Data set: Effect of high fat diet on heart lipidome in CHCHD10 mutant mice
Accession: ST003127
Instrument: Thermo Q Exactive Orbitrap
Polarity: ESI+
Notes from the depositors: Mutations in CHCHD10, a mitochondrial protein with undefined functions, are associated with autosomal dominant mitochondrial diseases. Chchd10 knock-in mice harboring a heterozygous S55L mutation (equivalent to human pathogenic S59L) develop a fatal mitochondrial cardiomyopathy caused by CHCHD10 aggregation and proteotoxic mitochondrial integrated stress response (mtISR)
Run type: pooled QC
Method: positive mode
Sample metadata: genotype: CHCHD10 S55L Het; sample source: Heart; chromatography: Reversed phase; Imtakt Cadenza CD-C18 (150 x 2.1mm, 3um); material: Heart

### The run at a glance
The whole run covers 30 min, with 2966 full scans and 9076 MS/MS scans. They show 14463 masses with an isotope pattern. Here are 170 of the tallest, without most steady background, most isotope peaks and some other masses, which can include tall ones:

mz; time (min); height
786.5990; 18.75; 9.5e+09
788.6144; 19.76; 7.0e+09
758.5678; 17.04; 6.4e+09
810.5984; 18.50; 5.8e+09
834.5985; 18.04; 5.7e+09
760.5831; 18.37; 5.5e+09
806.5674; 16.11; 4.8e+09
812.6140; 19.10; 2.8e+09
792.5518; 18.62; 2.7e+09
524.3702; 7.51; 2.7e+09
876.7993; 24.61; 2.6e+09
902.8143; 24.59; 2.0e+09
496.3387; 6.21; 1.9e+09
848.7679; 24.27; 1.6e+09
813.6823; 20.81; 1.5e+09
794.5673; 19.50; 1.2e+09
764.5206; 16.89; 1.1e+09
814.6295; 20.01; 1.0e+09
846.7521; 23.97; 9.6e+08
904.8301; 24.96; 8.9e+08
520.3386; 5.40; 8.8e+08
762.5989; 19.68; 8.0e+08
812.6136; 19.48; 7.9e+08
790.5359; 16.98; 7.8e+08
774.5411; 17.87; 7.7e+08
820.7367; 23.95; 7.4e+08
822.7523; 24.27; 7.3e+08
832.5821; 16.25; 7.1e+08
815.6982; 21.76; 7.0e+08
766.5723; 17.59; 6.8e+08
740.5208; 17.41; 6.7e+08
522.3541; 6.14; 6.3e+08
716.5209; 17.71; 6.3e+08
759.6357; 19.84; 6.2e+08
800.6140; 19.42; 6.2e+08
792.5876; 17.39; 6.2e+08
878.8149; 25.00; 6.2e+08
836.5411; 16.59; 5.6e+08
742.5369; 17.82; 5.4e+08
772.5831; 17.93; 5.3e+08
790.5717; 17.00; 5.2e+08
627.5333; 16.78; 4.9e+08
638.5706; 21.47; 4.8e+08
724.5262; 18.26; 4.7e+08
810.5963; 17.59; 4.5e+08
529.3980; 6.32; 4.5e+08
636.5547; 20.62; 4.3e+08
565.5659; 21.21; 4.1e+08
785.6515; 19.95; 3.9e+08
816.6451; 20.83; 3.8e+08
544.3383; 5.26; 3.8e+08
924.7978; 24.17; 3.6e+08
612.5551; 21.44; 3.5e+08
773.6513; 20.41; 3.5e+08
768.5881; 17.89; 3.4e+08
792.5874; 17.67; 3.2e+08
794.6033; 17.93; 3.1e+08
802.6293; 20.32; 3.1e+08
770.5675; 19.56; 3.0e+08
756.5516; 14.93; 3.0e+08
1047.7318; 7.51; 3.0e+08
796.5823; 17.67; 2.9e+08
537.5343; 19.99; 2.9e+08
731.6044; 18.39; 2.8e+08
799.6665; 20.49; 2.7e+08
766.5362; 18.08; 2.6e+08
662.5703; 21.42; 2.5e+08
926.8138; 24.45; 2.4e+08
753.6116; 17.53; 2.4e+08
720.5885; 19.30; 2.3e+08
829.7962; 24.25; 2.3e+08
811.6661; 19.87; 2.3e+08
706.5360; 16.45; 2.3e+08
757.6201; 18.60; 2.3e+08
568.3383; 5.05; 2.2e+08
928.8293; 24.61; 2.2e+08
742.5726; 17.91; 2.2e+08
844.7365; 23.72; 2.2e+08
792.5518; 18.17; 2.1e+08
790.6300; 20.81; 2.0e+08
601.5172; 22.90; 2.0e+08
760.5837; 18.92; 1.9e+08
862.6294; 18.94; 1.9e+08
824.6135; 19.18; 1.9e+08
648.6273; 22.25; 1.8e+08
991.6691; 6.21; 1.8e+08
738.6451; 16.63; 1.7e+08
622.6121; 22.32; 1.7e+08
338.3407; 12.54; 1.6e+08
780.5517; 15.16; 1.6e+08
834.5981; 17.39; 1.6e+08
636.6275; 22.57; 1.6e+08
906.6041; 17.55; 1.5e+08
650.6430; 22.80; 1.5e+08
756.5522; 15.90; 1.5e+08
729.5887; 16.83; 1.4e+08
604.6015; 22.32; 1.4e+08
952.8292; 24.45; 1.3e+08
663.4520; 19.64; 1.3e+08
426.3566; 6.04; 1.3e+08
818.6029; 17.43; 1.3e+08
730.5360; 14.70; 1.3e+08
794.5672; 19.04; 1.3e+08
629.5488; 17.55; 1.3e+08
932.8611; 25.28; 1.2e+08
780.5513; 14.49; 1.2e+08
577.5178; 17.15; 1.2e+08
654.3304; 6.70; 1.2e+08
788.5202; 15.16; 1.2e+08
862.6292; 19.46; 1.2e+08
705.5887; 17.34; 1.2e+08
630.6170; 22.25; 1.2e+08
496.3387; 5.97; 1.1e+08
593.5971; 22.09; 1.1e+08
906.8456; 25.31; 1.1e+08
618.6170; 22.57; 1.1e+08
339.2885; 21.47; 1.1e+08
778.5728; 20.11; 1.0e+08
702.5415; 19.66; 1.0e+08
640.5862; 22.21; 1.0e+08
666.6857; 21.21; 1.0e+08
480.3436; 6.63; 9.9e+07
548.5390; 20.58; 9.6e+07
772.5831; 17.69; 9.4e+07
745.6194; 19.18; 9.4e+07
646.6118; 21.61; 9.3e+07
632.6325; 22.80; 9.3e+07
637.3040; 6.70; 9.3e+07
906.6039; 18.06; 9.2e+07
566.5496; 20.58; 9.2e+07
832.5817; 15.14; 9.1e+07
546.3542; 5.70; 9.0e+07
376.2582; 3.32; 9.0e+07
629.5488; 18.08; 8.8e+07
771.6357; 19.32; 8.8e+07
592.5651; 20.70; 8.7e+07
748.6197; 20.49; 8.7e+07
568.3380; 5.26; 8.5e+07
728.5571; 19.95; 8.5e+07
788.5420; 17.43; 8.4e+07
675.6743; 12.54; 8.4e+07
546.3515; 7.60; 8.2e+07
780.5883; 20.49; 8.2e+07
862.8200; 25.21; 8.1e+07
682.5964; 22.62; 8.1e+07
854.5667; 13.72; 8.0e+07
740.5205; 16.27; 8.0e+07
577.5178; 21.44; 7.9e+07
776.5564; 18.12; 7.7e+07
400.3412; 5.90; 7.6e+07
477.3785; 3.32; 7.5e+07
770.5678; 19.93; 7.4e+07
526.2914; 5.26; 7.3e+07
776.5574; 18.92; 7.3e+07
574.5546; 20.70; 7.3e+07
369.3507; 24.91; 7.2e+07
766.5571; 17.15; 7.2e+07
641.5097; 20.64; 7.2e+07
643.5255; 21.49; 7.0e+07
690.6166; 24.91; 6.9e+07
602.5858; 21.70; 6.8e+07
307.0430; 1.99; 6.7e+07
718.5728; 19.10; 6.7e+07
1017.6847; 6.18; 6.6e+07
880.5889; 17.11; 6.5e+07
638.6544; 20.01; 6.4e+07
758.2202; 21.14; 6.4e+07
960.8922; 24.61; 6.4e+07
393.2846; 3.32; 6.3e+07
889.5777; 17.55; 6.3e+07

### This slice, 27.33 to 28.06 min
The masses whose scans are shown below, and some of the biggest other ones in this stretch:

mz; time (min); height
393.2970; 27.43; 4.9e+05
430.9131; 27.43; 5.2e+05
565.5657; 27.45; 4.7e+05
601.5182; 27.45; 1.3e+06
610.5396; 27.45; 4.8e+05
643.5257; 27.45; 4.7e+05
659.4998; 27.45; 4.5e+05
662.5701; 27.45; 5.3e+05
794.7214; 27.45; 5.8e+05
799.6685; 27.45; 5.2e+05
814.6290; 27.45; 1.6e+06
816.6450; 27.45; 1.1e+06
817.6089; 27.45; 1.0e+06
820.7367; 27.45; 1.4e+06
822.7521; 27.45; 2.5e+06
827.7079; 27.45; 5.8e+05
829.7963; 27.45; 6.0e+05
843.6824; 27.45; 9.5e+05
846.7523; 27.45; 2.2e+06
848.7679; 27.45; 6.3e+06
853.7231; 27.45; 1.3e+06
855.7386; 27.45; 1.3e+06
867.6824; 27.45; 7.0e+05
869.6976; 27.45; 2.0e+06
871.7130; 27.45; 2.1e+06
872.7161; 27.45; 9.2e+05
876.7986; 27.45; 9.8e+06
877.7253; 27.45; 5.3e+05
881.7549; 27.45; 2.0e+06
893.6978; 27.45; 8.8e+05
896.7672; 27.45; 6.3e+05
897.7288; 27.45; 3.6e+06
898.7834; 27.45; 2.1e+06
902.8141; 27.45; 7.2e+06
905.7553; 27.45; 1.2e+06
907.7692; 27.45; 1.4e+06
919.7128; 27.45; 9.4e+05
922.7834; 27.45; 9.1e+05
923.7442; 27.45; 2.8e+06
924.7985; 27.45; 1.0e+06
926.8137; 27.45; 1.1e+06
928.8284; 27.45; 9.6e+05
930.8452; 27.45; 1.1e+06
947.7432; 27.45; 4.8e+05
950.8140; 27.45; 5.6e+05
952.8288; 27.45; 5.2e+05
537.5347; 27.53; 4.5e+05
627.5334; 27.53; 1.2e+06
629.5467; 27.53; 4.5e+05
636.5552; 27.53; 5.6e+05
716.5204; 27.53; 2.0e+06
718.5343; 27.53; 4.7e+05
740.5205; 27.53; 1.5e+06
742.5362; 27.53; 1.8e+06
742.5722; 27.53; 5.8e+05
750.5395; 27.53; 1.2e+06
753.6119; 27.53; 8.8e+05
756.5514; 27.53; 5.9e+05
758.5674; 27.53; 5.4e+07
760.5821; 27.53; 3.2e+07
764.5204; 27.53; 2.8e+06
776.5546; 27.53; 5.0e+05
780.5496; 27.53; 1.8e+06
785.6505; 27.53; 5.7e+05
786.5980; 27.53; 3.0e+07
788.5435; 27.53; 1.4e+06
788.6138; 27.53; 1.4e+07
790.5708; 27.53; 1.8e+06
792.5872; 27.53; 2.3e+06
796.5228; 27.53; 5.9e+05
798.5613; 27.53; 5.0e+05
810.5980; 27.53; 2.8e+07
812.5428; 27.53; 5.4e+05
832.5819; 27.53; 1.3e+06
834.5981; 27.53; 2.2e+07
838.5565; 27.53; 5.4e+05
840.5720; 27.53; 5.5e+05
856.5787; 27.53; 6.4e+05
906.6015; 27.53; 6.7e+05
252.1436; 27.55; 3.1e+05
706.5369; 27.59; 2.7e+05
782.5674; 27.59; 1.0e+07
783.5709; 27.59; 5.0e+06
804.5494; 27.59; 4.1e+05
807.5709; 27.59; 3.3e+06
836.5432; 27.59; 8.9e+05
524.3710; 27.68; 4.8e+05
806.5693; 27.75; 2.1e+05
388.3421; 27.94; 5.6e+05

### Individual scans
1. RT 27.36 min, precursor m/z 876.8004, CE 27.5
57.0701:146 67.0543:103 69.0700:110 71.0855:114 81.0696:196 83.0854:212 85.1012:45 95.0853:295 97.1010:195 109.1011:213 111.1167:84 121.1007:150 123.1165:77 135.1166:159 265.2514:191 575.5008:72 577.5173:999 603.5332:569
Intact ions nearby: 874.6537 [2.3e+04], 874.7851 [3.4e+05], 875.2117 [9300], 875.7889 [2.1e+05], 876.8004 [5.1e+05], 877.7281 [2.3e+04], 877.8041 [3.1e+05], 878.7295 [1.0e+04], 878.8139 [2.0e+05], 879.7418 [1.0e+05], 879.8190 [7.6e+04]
[M+NH4]+ of TG 52:2, C55H102O6 (rule-based lipid annotation). Only the total of carbons and double bonds is known.
Peak formulas, by exact mass: 57.0701 C4H9+; 67.0543 C5H7+; 69.0700 C5H9+; 71.0855 C5H11+; 81.0696 C6H9+; 83.0854 C6H11+; 85.1012 C6H13+; 95.0853 C7H11+; 97.1010 C7H13+; 109.1011 C8H13+; 111.1167 C8H15+; 121.1007 C9H13+; 123.1165 C9H15+; 135.1166 C10H15+; 265.2514 C18H33O+; 575.5008 C37H67O4+; 577.5173 C37H69O4+; 603.5332 C39H71O4+

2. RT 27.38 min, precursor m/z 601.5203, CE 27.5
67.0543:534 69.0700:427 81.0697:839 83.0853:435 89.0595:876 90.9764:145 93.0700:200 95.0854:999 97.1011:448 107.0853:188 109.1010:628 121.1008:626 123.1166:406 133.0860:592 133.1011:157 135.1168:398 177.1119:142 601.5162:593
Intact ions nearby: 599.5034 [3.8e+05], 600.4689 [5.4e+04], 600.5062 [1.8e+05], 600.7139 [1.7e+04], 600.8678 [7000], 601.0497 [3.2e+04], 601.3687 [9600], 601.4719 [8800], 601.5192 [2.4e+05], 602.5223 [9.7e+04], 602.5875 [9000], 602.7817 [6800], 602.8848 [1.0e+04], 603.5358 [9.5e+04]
Ion formula probably C39H69O4+.
Peak formulas, by exact mass: 67.0543 C5H7+; 69.0700 C5H9+; 81.0697 C6H9+; 83.0853 C6H11+; 93.0700 C7H9+; 95.0854 C7H11+; 97.1011 C7H13+; 107.0853 C8H11+; 109.1010 C8H13+; 121.1008 C9H13+; 123.1166 C9H15+; 133.1011 C10H13+; 135.1168 C10H15+; 601.5162 precursor

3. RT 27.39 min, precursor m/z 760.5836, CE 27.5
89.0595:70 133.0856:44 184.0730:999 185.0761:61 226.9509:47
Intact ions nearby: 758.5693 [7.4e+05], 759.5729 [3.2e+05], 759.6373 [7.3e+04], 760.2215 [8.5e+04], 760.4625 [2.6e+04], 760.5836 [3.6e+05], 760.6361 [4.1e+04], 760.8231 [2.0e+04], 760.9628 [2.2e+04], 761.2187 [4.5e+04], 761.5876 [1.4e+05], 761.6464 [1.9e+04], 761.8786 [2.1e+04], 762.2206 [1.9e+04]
PC 34:1, C42H82NO8P, [M+H]+; phosphatidylcholine by its class-specific fragments. Sum composition; the individual chains are not resolved.

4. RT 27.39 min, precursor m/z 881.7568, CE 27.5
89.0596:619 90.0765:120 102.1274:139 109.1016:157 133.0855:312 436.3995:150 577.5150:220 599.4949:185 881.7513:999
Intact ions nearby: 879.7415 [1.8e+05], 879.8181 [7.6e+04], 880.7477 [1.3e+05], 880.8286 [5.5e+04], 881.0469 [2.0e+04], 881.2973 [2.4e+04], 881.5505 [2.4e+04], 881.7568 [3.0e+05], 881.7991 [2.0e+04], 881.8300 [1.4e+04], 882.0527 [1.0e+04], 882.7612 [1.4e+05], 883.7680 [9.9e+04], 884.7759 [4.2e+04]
Ion formula probably C55H102NaO6+.
Peak formulas, by exact mass: 109.1016 C8H13+; 577.5150 C35H70NaO4+; 881.7513 precursor

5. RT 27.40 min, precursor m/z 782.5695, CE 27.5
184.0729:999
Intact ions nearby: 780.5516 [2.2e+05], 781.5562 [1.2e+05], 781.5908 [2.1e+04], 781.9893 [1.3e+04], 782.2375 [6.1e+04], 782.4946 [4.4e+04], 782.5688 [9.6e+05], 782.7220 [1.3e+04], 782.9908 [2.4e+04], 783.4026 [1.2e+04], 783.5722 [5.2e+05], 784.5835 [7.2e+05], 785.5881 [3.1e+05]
C44H81NO8P+; most likely C44H80NO8P as [M+H]+. No structure assigned.

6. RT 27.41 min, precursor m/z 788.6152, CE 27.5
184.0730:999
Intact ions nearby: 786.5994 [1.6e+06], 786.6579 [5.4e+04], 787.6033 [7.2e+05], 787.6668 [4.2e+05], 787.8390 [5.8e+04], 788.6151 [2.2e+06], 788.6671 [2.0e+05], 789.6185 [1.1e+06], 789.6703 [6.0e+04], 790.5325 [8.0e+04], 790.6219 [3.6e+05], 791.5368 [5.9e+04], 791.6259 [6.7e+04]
C44H87NO8P+; most likely C44H86NO8P as [M+H]+. No structure assigned. Likely class: Glycerophospholipids.

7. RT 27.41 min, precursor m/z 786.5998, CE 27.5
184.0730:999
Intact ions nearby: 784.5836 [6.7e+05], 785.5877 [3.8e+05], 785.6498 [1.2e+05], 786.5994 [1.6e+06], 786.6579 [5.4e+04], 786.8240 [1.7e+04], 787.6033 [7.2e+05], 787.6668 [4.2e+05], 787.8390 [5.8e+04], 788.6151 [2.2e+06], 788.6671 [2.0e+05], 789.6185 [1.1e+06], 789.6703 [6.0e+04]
The ion is C44H85NO8P+. Likely class: Glycerophospholipids.

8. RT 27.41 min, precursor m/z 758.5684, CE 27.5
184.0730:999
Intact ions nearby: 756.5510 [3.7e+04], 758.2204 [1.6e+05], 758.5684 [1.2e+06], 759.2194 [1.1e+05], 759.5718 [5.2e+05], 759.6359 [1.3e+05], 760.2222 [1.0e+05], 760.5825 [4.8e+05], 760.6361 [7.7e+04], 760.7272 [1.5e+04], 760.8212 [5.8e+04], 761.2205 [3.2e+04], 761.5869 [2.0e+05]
Level 3: PC 34:2 | C42H80NO8P | [M+H]+.

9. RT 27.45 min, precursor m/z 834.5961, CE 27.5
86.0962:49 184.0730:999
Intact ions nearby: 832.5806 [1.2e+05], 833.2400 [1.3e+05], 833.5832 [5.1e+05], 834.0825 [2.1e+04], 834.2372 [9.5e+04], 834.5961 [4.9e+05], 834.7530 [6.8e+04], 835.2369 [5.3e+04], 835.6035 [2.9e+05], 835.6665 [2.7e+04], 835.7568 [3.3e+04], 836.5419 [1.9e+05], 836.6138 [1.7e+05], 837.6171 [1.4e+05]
Lipid PC 40:6 (C48H84NO8P, [M+H]+); chains and positions are not fixed.
Peak formulas, by exact mass: 86.0962 C5H12N+

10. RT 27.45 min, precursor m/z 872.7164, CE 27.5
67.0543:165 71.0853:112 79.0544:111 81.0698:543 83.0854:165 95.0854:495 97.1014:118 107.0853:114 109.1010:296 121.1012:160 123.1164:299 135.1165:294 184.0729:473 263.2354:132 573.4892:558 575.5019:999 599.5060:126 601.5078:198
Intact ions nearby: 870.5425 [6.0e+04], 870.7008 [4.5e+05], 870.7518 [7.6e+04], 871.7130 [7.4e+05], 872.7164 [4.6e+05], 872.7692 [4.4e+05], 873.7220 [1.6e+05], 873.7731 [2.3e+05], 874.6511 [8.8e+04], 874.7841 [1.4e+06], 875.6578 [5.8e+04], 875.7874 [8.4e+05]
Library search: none. No confident formula. Small ions: 135.1165 C10H15+, 123.1164 C9H15+, 121.1012 C9H13+, 109.1010 C8H13+, 107.0853 C8H11+, 97.1014 C7H13+, 95.0854 C7H11+, 83.0854 C6H11+, 81.0698 C6H9+, 79.0544 C6H7+, 71.0853 C5H11+, 67.0543 C5H7+.

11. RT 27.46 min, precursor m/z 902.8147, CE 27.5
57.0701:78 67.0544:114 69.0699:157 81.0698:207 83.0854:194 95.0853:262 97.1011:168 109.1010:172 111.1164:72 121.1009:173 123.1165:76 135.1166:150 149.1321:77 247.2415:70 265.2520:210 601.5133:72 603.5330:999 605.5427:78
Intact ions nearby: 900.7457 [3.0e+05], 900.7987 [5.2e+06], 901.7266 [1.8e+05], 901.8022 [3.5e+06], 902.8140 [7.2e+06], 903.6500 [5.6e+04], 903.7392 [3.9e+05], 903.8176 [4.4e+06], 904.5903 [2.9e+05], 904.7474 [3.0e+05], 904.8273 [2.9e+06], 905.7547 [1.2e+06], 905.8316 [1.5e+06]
triacylglycerol; TG 54:3; C57H104O6; [M+NH4]+.
Peak formulas, by exact mass: 57.0701 C4H9+; 67.0544 C5H7+; 69.0699 C5H9+; 81.0698 C6H9+; 83.0854 C6H11+; 95.0853 C7H11+; 97.1011 C7H13+; 109.1010 C8H13+; 111.1164 C8H15+; 121.1009 C9H13+; 123.1165 C9H15+; 135.1166 C10H15+; 149.1321 C11H17+; 247.2415 C18H31+; 265.2520 C18H33O+; 603.5330 C39H71O4+

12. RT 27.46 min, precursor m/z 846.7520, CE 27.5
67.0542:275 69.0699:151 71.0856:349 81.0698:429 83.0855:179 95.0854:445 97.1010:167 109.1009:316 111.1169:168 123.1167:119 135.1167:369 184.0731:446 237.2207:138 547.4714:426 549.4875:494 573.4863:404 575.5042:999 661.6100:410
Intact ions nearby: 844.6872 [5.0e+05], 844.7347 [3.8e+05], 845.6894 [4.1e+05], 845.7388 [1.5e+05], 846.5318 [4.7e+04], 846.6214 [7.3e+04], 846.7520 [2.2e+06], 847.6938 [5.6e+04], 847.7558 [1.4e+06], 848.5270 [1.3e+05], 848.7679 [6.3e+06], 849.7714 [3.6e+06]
triacylglycerol; TG 50:3; C53H96O6; [M+NH4]+. Sum composition; the individual chains are not resolved.
Peak formulas, by exact mass: 67.0542 C5H7+; 69.0699 C5H9+; 71.0856 C5H11+; 81.0698 C6H9+; 83.0855 C6H11+; 95.0854 C7H11+; 97.1010 C7H13+; 109.1009 C8H13+; 111.1169 C8H15+; 123.1167 C9H15+; 135.1167 C10H15+; 237.2207 C16H29O+; 547.4714 C35H63O4+; 549.4875 C35H65O4+; 573.4863 C37H65O4+; 575.5042 C37H67O4+; 661.6100 C43H81O4+

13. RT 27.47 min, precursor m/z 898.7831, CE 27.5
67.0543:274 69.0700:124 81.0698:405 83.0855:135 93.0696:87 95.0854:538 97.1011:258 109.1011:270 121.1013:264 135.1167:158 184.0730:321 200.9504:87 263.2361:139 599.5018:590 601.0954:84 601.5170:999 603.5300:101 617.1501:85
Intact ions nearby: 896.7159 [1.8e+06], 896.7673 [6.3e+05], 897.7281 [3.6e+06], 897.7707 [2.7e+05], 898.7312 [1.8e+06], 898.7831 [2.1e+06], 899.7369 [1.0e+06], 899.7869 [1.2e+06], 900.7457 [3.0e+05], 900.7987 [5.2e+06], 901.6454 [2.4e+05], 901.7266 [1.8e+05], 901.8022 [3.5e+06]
Level 3: TG 54:5 | C57H100O6 | [M+NH4]+.
Peak formulas, by exact mass: 67.0543 C5H7+; 69.0700 C5H9+; 81.0698 C6H9+; 83.0855 C6H11+; 93.0696 C7H9+; 95.0854 C7H11+; 97.1011 C7H13+; 109.1011 C8H13+; 121.1013 C9H13+; 135.1167 C10H15+; 263.2361 C18H31O+; 599.5018 C39H67O4+; 601.5170 C39H69O4+

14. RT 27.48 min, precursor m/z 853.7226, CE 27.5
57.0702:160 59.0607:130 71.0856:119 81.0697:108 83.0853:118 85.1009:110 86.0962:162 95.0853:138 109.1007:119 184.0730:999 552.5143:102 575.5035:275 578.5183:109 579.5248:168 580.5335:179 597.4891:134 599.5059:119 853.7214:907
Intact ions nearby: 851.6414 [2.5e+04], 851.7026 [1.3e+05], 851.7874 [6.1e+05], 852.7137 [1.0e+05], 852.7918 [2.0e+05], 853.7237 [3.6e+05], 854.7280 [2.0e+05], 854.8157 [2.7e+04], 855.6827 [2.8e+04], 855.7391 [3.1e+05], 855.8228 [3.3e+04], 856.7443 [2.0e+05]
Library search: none. No confident formula. Small ions: 109.1007 C8H13+, 95.0853 C7H11+, 86.0962 C5H12N+, 85.1009 C6H13+, 83.0853 C6H11+, 81.0697 C6H9+, 71.0856 C5H11+, 59.0607 C2H7N2+, 57.0702 C4H9+.

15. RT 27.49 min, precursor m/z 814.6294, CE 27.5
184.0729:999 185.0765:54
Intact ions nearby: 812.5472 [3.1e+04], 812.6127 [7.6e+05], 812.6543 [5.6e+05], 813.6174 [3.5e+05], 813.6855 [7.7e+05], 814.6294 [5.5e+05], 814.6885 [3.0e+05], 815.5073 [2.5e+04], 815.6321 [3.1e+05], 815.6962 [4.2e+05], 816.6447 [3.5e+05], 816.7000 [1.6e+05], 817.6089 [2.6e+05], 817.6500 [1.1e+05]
Fragments are those of a phosphatidylcholine. Mass fits PC 38:2, C46H88NO8P, as [M+H]+.

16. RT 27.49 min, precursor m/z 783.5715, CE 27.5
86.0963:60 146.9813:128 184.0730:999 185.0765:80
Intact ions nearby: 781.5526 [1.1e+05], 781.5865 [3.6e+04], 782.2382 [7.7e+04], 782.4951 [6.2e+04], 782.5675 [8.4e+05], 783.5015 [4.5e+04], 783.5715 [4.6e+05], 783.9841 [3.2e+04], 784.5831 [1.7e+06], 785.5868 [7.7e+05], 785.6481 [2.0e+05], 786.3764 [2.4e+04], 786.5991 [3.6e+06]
Likely the lipid PC 36:4 (C44H80NO8P, [M+H]+). The selected precursor is its M+1 isotope peak.

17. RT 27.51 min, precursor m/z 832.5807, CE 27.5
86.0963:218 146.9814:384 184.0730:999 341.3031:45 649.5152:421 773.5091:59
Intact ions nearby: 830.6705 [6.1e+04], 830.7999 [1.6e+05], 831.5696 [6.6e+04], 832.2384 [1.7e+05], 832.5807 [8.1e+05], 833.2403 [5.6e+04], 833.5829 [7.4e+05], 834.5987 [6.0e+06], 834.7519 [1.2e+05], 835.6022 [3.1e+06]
Ion formula probably C46H84NNaO8P+. Likely class: Glycerophospholipids.
Peak formulas, by exact mass: 86.0963 C5H12N+; 146.9814 C2H5NaO4P+; 773.5091 C43H75NaO8P+

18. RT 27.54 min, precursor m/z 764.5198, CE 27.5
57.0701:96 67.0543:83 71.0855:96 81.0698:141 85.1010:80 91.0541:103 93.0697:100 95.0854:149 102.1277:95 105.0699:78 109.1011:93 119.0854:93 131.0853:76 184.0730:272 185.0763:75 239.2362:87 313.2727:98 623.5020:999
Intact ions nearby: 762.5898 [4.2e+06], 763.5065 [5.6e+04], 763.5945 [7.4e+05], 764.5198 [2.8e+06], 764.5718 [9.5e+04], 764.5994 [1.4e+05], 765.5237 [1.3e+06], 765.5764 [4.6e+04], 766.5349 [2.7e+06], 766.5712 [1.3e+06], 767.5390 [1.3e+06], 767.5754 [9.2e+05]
The ion is C41H76NNaO8P+. Likely class: Glycerophospholipids. Another ion of the same compound would help confirm this.
Peak formulas, by exact mass: 57.0701 C4H9+; 67.0543 C5H7+; 71.0855 C5H11+; 81.0698 C6H9+; 85.1010 C6H13+; 91.0541 C7H7+; 93.0697 C7H9+; 95.0854 C7H11+; 102.1277 C6H16N+; 105.0699 C8H9+; 109.1011 C8H13+; 119.0854 C9H11+; 131.0853 C10H11+; 239.2362 C16H31O+; 313.2727 C19H37O3+

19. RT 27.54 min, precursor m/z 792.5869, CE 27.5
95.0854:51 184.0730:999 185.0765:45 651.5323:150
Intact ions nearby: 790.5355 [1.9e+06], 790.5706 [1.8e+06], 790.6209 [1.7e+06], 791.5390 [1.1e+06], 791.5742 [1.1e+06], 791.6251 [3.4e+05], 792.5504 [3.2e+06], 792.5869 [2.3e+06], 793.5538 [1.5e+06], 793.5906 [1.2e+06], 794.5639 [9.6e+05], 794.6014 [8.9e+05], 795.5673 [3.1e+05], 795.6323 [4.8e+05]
C46H83NO7P+; most likely C46H82NO7P as [M+H]+. No structure assigned. Likely class: Glycerophospholipids. The spectrum may be mixed.
Peak formulas, by exact mass: 95.0854 C7H11+

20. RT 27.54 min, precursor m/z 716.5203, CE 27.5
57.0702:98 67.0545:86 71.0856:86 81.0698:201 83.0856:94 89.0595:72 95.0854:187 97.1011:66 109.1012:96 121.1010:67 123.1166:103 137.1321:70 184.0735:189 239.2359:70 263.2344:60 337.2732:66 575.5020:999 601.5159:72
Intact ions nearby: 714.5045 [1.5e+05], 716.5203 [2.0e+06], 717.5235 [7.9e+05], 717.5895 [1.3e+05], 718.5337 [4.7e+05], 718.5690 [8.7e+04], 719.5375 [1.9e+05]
The ion is C39H75NO8P+. Likely class: Glycerophospholipids.
Peak formulas, by exact mass: 57.0702 C4H9+; 67.0545 C5H7+; 71.0856 C5H11+; 81.0698 C6H9+; 83.0856 C6H11+; 95.0854 C7H11+; 97.1011 C7H13+; 109.1012 C8H13+; 121.1010 C9H13+; 123.1166 C9H15+; 137.1321 C10H17+; 239.2359 C16H31O+; 337.2732 C21H37O3+; 575.5020 C37H67O4+

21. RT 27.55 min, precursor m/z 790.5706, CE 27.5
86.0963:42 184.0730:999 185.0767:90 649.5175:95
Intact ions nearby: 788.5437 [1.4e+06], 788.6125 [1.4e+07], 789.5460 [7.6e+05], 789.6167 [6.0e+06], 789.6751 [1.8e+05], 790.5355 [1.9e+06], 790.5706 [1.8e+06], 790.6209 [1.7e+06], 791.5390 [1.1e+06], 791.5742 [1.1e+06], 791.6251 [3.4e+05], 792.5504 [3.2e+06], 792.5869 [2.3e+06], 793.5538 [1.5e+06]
Lipid PC O-38:7 (C46H80NO7P, [M+H]+); chains and positions are not fixed.
Peak formulas, by exact mass: 86.0963 C5H12N+

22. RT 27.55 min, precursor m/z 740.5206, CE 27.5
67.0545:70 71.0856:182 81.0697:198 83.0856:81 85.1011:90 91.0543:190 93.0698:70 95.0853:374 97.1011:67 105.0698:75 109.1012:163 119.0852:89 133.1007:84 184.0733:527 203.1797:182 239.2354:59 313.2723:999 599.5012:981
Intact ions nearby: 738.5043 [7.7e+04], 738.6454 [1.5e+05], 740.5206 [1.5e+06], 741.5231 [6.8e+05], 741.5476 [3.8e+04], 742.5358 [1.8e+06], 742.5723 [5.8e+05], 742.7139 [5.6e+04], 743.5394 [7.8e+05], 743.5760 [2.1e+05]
The ion is C41H75NO8P+. Likely class: Glycerophospholipids.
Peak formulas, by exact mass: 67.0545 C5H7+; 71.0856 C5H11+; 81.0697 C6H9+; 83.0856 C6H11+; 85.1011 C6H13+; 91.0543 C7H7+; 93.0698 C7H9+; 95.0853 C7H11+; 97.1011 C7H13+; 105.0698 C8H9+; 109.1012 C8H13+; 119.0852 C9H11+; 133.1007 C10H13+; 203.1797 C15H23+; 313.2723 C19H37O3+; 599.5012 C39H67O4+

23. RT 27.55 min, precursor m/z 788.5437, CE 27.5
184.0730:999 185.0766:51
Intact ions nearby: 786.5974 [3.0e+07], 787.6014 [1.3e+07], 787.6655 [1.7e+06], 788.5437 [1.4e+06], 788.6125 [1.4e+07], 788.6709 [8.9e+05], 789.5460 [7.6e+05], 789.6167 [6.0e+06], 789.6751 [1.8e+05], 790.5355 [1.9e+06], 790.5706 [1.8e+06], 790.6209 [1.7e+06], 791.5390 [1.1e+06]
Likely the lipid PS 36:2 (C42H78NO10P, [M+H]+). The spectrum may be mixed.

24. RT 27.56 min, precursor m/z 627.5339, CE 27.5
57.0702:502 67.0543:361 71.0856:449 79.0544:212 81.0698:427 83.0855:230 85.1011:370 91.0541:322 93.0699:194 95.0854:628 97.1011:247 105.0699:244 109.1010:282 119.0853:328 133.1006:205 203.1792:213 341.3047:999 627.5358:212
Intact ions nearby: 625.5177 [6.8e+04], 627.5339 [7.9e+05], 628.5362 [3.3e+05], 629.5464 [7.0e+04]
Ion formula probably C41H71O4+.
Peak formulas, by exact mass: 57.0702 C4H9+; 67.0543 C5H7+; 71.0856 C5H11+; 79.0544 C6H7+; 81.0698 C6H9+; 83.0855 C6H11+; 85.1011 C6H13+; 91.0541 C7H7+; 93.0699 C7H9+; 95.0854 C7H11+; 97.1011 C7H13+; 105.0699 C8H9+; 109.1010 C8H13+; 119.0853 C9H11+; 133.1006 C10H13+; 203.1792 C15H23+; 341.3047 C21H41O3+; 627.5358 precursor

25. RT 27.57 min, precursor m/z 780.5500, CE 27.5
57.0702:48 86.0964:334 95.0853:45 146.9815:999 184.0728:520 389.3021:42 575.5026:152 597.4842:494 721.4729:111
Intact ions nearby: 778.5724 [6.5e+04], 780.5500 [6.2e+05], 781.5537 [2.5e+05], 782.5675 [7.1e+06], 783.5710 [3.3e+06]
C42H80NNaO8P+; most likely C42H80NO8P as [M+Na]+. No structure assigned. Likely class: Glycerophospholipids.
Peak formulas, by exact mass: 57.0702 C4H9+; 86.0964 C5H12N+; 95.0853 C7H11+; 146.9815 C2H5NaO4P+; 389.3021 C23H42NaO3+; 575.5026 C37H67O4+

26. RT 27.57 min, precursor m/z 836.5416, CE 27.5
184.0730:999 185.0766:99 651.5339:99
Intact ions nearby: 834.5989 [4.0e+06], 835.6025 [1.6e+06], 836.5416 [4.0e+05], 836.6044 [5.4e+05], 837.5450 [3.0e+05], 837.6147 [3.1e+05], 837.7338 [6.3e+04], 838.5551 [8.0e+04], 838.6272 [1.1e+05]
C46H79NO10P+; most likely C46H78NO10P as [M+H]+. No structure assigned. Likely class: Glycerophospholipids.
Peak formulas, by exact mass: 651.5339 C43H71O4+

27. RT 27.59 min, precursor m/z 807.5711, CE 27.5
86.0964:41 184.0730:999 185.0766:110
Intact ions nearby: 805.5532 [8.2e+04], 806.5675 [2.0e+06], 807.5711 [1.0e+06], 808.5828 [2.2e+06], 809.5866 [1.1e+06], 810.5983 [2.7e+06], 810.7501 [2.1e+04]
Likely the lipid PC 38:6 (C46H80NO8P, [M+H]+). The selected precursor is its M+1 isotope peak.

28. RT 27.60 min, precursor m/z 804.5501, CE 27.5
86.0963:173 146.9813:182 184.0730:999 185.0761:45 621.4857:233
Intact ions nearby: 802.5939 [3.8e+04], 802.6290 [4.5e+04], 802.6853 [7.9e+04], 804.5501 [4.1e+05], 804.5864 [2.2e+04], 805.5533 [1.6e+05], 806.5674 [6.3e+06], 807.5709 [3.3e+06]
Lipid PC 38:7 (C46H78NO8P, [M+H]+); chains and positions are not fixed.
Peak formulas, by exact mass: 86.0963 C5H12N+

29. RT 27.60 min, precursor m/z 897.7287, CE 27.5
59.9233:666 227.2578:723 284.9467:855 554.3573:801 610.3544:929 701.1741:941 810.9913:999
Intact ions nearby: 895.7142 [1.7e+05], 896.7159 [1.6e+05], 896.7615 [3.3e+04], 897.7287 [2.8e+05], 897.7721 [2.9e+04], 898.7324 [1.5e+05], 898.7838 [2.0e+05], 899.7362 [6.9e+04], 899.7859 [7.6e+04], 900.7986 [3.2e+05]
This mass peaks at the same time as that of scan 1, and together they fit one molecule, C55H102O6, as [M+NH4]+ there and [M+K]+ here. The ion is then C55H102KO6+.

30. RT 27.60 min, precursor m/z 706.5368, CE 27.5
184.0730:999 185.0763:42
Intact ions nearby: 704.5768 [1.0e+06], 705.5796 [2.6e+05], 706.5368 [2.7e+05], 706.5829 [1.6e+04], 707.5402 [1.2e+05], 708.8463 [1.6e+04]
[M+H]+ of PC 30:0, C38H76NO8P (rule-based lipid annotation).

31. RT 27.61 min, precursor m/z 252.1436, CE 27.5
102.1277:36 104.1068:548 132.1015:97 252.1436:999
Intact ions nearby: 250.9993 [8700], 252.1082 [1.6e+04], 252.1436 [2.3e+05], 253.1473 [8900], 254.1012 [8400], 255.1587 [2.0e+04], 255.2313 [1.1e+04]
Ion formula probably C10H22NO6+.
Peak formulas, by exact mass: 102.1277 C6H16N+; 104.1068 C5H14NO+; 132.1015 C6H14NO2+; 252.1436 precursor

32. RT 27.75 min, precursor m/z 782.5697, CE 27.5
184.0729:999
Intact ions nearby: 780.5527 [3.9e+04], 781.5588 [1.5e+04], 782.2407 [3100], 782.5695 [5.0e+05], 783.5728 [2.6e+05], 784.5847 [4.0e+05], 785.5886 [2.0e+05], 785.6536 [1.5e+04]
Lipid PC 36:4 (C44H80NO8P, [M+H]+); chains and positions are not fixed.

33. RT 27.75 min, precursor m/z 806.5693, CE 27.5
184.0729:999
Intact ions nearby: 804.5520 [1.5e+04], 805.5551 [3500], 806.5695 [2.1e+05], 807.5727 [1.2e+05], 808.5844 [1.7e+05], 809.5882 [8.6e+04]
C46H81NO8P+; most likely C46H80NO8P as [M+H]+. No structure assigned. Likely class: Glycerophospholipids.

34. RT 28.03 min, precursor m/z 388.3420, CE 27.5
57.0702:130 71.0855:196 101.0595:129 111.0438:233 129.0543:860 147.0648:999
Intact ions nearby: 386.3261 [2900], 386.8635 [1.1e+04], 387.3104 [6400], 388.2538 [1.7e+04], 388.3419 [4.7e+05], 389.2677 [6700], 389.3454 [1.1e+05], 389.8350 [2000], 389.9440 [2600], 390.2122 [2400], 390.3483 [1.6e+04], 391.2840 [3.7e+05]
Di(2-ethylhexyl) adipate, CCCCC(CC)COC(=O)CCCCC(=O)OCC(CC)CCCC or a close isomer (C22H42O4, [M+NH4]+). Likely class: Fatty Acyls.
Peak formulas, by exact mass: 57.0702 C4H9+; 71.0855 C5H11+; 101.0595 C5H9O2+; 111.0438 C6H7O2+; 129.0543 C6H9O3+; 147.0648 C6H11O4+
Possible structures for C22H42O4 [M+NH4]+ (probability): Di(2-ethylhexyl) adipate, CCCCC(CC)COC(=O)CCCCC(=O)OCC(CC)CCCC, p=0.47; not listed, p=0.53

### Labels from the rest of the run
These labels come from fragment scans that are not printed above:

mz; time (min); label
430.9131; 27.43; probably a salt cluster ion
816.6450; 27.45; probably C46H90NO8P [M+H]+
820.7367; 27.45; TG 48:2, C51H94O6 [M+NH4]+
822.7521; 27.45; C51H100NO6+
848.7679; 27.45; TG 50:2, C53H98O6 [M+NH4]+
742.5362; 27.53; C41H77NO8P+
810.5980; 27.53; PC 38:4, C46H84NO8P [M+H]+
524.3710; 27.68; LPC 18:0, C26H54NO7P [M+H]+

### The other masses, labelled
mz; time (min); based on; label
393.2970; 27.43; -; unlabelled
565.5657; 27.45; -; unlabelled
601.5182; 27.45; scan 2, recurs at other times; tentatively C39H69O4+ (perhaps background, or a peak's tail)
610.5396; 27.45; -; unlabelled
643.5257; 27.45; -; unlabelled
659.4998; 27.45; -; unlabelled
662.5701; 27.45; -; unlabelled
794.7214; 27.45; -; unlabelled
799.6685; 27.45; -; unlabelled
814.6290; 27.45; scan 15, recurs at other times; PC 38:2, C46H88NO8P [M+H]+ (perhaps background, or a peak's tail)
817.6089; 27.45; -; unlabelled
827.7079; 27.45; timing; probably [M+Na]+ of the molecule that gives 822.7521 (C51H96O6)
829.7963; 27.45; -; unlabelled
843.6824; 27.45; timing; probably [M+K]+ of the molecule that gives 822.7521 (C51H96O6)
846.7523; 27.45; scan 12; TG 50:3, C53H96O6 [M+NH4]+
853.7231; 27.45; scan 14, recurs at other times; unlabelled (perhaps background, or a peak's tail)
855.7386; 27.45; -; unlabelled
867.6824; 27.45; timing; probably [M+K]+ of the molecule that gives 846.7523 (TG 50:3)
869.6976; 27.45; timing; probably [M+K]+ of the molecule that gives 848.7679 (TG 50:2)
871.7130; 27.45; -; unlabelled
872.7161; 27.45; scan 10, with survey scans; probably an isotope peak of 871.7130
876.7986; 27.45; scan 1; TG 52:2, C55H102O6 [M+NH4]+
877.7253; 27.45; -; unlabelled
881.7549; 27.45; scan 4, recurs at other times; tentatively C55H102NaO6+ (perhaps background, or a peak's tail)
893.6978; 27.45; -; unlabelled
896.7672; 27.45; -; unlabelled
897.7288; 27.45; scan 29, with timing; probably [M+K]+ of the molecule that gives 876.7986 (TG 52:2)
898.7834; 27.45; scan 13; TG 54:5, C57H100O6 [M+NH4]+
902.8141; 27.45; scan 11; TG 54:3, C57H104O6 [M+NH4]+
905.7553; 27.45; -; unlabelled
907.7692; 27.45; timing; probably [M+Na]+ of the molecule that gives 902.8141 (TG 54:3)
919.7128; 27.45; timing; probably [M+K]+ of the molecule that gives 898.7834 (TG 54:5)
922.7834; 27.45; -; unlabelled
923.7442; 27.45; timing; probably [M+K]+ of the molecule that gives 902.8141 (TG 54:3)
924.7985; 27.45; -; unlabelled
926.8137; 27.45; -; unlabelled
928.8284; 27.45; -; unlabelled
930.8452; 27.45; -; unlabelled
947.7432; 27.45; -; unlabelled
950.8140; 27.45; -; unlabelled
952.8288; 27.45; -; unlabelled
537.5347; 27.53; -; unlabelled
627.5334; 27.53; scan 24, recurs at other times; tentatively C41H71O4+ (perhaps background, or a peak's tail)
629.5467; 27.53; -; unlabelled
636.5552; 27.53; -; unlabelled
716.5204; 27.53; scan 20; C39H75NO8P+
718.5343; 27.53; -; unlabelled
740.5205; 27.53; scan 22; C41H75NO8P+
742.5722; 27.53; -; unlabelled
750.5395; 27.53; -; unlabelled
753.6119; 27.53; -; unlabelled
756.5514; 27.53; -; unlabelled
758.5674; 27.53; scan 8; PC 34:2, C42H80NO8P [M+H]+
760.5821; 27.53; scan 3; PC 34:1, C42H82NO8P [M+H]+
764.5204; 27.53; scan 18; probably C41H76NNaO8P+
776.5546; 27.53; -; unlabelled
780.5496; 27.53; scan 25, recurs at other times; probably C42H80NO8P [M+Na]+ (perhaps background, or a peak's tail)
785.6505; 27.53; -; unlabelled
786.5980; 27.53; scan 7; C44H85NO8P+
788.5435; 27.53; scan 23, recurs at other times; likely PS 36:2, C42H78NO10P [M+H]+ (the spectrum may be mixed) (perhaps background, or a peak's tail)
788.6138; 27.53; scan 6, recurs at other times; probably C44H86NO8P [M+H]+ (perhaps background, or a peak's tail)
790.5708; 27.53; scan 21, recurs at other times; PC O-38:7, C46H80NO7P [M+H]+ (perhaps background, or a peak's tail)
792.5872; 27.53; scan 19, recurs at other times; probably C46H82NO7P [M+H]+ (the spectrum may be mixed) (perhaps background, or a peak's tail)
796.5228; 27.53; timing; probably [M+K]+ of the molecule that gives 758.5674 (PC 34:2)
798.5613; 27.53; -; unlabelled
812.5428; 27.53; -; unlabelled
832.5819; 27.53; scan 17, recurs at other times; tentatively C46H84NNaO8P+ (perhaps background, or a peak's tail)
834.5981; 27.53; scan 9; PC 40:6, C48H84NO8P [M+H]+
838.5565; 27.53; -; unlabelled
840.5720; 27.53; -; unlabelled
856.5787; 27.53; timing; probably [M+Na]+ of the molecule that gives 834.5981 (PC 40:6)
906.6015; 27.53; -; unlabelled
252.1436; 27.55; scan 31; tentatively C10H22NO6+
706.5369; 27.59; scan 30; PC 30:0, C38H76NO8P [M+H]+
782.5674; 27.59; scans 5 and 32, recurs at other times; PC 36:4, C44H80NO8P [M+H]+ (perhaps background, or a peak's tail)
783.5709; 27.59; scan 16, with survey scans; probably an isotope peak of 782.5674
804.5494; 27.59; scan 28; PC 38:7, C46H78NO8P [M+H]+
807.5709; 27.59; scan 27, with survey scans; probably an isotope peak of 806.5675
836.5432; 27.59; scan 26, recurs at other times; probably C46H78NO10P [M+H]+ (perhaps background, or a peak's tail)
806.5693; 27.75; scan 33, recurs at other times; probably C46H80NO8P [M+H]+ (perhaps background, or a peak's tail)
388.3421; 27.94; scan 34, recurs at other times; Di(2-ethylhexyl) adipate or an isomer, C22H42O4 [M+NH4]+, usually a lab contaminant (perhaps background, or a peak's tail)

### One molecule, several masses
- At 27.45 min, 2 masses probably come from one molecule, TG 52:2 (C55H102O6): 876.7986 [M+NH4]+ and 897.7288 [M+K]+.
- At 27.45 min, 3 masses probably come from one molecule, TG 54:3 (C57H104O6): 902.8141 [M+NH4]+, 907.7692 [M+Na]+ and 923.7442 [M+K]+.
- At 27.45 min, 2 masses probably come from one molecule, TG 50:3 (C53H96O6): 846.7523 [M+NH4]+ and 867.6824 [M+K]+.
- At 27.45 min, 2 masses probably come from one molecule, TG 54:5 (C57H100O6): 898.7834 [M+NH4]+ and 919.7128 [M+K]+.
- At 27.45 min, 2 masses probably come from one molecule, TG 50:2 (C53H98O6): 848.7679 [M+NH4]+ and 869.6976 [M+K]+.
- At 27.45 min, 3 masses probably come from one molecule, C51H96O6: 822.7521 [M+NH4]+, 827.7079 [M+Na]+ and 843.6824 [M+K]+.
- At 27.53 min, 2 masses probably come from one molecule, PC 34:2 (C42H80NO8P): 758.5674 [M+H]+ and 796.5228 [M+K]+.
- At 27.53 min, 2 masses probably come from one molecule, PC 40:6 (C48H84NO8P): 834.5981 [M+H]+ and 856.5787 [M+Na]+.